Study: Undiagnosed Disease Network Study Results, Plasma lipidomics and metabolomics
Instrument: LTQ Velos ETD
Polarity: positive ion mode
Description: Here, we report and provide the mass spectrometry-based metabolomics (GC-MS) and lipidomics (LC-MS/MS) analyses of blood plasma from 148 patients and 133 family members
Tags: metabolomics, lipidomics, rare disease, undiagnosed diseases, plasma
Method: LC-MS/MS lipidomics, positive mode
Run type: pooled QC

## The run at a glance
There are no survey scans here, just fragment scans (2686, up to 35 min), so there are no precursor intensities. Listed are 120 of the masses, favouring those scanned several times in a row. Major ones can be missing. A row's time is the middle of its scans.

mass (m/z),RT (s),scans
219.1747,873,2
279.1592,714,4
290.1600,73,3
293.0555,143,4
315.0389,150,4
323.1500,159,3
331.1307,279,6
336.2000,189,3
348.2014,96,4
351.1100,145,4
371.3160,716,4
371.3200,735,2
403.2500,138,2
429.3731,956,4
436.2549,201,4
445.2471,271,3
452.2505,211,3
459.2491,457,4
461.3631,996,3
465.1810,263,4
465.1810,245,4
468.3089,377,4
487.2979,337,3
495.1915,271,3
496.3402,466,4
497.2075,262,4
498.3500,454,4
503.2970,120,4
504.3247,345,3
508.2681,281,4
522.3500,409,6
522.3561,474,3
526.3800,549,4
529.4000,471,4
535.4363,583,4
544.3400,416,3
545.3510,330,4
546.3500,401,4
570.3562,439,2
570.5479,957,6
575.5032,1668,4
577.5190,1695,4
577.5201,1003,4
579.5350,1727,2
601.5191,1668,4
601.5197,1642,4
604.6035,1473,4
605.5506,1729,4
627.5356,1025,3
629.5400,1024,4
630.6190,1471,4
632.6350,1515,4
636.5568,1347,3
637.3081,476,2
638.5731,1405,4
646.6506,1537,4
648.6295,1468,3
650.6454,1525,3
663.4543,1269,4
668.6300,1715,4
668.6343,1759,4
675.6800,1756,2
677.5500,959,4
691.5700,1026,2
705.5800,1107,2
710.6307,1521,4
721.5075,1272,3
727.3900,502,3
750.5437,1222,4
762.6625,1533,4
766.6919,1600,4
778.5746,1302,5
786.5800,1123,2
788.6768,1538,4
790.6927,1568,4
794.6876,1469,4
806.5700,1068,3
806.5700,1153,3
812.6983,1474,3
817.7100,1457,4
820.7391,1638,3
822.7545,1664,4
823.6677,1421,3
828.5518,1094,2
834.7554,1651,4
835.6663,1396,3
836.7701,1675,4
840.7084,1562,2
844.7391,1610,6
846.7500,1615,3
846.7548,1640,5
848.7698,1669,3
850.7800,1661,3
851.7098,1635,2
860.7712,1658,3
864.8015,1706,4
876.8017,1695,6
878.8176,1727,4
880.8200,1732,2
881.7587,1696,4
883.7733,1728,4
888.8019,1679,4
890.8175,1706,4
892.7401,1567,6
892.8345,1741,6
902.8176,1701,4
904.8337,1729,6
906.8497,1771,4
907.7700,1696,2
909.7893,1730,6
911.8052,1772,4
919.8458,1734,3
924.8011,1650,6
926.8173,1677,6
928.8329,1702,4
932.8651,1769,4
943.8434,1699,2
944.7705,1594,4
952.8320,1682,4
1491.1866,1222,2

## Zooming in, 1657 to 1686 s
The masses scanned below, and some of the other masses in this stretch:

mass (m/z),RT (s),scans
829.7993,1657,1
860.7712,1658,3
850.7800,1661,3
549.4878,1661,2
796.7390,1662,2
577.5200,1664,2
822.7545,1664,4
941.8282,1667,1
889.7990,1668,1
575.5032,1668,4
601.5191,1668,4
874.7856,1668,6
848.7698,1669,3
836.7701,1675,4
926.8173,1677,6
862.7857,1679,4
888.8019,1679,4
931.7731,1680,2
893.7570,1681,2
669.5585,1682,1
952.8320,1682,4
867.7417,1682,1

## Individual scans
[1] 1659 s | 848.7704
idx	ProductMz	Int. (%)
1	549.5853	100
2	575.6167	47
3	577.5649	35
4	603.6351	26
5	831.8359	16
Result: Tentative composition C53H102NO6+. Estimated probability 0.78.

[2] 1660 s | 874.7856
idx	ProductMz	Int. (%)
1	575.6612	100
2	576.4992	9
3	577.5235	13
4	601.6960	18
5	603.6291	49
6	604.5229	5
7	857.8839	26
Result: Tentative composition C55H104NO6+. This scan alone may not settle the call.

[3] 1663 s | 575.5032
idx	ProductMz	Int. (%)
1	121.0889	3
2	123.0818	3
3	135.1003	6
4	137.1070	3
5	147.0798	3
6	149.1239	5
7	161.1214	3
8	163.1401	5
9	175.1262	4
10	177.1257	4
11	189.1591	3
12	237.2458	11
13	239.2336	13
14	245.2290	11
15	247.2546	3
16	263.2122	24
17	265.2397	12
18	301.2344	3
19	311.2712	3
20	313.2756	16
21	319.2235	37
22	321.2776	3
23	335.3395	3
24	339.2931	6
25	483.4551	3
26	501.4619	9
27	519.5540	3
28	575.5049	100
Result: Composition C37H67O4+; not identified further. This scan alone may not settle the call.

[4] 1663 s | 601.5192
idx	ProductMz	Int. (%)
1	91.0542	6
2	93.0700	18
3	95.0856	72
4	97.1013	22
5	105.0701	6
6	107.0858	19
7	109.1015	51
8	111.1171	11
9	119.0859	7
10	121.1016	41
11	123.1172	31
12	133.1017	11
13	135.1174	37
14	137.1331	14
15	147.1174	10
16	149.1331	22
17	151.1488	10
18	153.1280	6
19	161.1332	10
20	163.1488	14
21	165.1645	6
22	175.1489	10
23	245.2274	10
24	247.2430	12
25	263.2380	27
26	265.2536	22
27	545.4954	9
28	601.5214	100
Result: Fragment formulas: 263.2380 C18H31O+, 135.1174 C10H15+, 123.1172 C9H15+, 121.1016 C9H13+, 109.1015 C8H13+, 95.0856 C7H11+. Tentative composition C39H69O4+. Estimated probability 0.85.

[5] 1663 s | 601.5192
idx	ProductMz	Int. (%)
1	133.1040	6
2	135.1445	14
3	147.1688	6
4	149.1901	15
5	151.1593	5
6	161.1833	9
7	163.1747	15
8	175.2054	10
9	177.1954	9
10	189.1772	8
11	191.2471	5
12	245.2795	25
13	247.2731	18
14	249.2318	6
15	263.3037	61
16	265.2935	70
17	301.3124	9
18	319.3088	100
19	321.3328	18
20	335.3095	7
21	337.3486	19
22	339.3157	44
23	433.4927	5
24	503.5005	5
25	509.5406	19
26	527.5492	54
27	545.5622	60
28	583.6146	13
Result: Tentative composition C39H69O4+. This scan alone may not settle the call. Much of the strong signal is not assigned to this ion.

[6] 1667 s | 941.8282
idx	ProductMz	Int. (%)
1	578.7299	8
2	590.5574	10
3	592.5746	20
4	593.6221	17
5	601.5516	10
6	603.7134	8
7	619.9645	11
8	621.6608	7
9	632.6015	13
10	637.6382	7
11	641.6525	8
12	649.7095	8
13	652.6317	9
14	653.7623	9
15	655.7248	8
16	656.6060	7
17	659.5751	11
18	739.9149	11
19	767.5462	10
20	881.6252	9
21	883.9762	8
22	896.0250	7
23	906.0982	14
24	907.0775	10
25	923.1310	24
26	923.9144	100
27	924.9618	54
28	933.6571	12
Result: Tentative composition C59H109N2O6+. Another ion of the same compound would help confirm this.

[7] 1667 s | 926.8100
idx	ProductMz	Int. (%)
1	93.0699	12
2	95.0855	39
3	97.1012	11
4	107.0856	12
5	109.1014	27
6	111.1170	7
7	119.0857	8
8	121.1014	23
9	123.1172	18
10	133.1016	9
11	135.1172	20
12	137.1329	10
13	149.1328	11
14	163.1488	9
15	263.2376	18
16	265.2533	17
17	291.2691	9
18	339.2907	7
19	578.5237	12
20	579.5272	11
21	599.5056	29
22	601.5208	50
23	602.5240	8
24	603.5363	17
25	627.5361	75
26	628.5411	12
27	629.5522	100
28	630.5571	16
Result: Tentative composition C59H106NO6+.

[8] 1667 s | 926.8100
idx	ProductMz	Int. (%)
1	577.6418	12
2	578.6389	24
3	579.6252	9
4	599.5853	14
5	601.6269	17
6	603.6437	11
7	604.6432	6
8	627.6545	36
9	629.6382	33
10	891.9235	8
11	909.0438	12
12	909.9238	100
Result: Composition C59H106NO6+; not identified further. The selected precursor is its M+2 isotope peak.

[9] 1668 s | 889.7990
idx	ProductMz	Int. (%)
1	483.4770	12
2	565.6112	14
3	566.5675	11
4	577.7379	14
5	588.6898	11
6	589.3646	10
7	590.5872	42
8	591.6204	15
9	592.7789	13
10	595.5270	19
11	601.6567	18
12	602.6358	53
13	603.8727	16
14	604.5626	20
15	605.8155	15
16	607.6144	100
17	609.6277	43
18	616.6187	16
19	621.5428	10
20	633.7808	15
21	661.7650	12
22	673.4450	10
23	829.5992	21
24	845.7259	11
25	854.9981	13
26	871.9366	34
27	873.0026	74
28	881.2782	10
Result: Tentative composition C55H105N2O6+. Another ion of the same compound would help confirm this.

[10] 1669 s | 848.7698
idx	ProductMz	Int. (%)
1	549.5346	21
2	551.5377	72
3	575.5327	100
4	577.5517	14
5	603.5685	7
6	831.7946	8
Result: Composition C53H102NO6+; not identified further. This scan alone may not settle the call.

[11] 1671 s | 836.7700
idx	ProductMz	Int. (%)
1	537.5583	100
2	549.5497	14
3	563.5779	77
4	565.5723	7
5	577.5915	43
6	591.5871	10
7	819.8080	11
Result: Composition C52H102NO6+; not identified further. Estimated probability 0.94. Likely class: Glycerolipids. This scan alone may not settle the call.

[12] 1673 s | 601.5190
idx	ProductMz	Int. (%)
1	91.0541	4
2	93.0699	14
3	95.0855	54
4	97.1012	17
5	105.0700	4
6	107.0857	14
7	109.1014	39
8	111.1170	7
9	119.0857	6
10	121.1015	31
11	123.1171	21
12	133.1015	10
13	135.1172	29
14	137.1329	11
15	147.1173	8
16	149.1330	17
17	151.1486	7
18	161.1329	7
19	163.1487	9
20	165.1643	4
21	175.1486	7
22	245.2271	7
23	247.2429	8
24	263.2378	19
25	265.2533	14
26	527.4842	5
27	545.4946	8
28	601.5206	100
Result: Fragment formulas: 135.1172 C10H15+, 121.1015 C9H13+, 109.1014 C8H13+, 95.0855 C7H11+. Tentative composition C39H69O4+. Estimated probability 0.85.

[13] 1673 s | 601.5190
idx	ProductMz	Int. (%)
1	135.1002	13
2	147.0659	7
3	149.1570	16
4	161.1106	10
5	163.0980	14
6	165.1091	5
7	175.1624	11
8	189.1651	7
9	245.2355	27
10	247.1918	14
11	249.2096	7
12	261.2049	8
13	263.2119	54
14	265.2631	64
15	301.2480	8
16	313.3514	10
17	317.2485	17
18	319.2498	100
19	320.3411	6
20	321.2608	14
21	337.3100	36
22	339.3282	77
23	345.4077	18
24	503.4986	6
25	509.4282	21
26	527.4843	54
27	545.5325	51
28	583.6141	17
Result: Tentative composition C39H69O4+. This scan alone may not settle the call.

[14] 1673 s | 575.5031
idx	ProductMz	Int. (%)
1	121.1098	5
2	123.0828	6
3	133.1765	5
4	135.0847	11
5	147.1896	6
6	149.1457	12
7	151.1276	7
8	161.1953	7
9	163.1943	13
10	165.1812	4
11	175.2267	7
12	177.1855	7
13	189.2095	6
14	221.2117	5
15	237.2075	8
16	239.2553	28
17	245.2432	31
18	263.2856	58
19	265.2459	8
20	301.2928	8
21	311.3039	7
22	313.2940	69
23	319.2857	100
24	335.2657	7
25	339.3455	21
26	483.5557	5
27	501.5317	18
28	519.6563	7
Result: Composition C37H67O4+; not identified further. This scan alone may not settle the call.

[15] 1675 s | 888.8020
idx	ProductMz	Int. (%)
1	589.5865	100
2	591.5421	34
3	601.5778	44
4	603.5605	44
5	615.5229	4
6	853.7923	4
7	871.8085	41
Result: Tentative composition C56H106NO6+.

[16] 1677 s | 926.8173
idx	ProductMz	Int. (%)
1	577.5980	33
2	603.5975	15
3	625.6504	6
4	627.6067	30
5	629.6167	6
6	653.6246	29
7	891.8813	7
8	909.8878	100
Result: Assigned product ions: 653.6246 C45H81O2+, 627.6067 C43H79O2+, 625.6504 C41H85O3+. Tentative composition C59H108NO6+.

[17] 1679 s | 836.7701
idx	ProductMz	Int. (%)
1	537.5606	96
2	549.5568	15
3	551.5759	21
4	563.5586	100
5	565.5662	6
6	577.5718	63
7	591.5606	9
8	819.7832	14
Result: Tentative composition C52H102NO6+. This scan alone may not settle the call.

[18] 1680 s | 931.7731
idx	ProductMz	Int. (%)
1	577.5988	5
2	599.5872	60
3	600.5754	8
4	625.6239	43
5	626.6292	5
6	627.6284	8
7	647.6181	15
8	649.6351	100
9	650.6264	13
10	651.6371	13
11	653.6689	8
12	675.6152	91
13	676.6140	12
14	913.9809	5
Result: Composition C59H104NaO6+; not identified further. This scan alone may not settle the call.

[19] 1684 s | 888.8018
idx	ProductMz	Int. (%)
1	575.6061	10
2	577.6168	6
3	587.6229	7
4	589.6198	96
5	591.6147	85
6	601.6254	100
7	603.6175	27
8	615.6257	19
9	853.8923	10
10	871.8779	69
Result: Composition C56H106NO6+; not identified further. This scan alone may not settle the call.

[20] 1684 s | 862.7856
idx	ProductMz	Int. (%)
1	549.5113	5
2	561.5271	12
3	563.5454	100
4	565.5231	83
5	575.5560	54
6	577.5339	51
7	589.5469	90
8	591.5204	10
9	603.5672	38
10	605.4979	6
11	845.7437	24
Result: Composition C54H104NO6+; not identified further. This scan alone may not settle the call.

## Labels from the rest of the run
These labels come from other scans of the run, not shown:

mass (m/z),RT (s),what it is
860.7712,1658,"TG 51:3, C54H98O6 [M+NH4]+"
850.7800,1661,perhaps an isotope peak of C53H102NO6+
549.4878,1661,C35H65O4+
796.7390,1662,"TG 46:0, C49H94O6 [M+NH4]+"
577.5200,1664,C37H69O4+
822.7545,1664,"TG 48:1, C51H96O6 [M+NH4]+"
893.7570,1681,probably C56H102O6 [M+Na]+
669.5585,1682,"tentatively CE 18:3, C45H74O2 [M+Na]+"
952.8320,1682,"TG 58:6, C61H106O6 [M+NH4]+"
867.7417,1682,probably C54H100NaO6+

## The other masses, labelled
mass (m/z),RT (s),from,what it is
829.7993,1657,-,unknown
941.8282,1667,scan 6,tentatively C59H109N2O6+
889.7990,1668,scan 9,tentatively C55H105N2O6+
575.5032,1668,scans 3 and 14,probably C37H67O4+
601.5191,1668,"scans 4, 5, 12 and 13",tentatively C39H69O4+
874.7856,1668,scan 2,tentatively C55H104NO6+
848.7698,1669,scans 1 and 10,tentatively C53H102NO6+
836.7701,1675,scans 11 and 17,probably C52H102NO6+
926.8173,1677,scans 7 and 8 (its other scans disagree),perhaps an isotope peak of C59H106NO6+
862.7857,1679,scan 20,probably C54H104NO6+
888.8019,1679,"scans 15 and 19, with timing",probably [M+NH4]+ of the molecule that gives 893.7570 (C56H102O6)
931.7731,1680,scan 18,probably C59H104NaO6+

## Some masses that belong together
- At 1681 s, 2 masses probably come from one molecule, C56H102O6: 893.7570 [M+Na]+ and 888.8019 [M+NH4]+.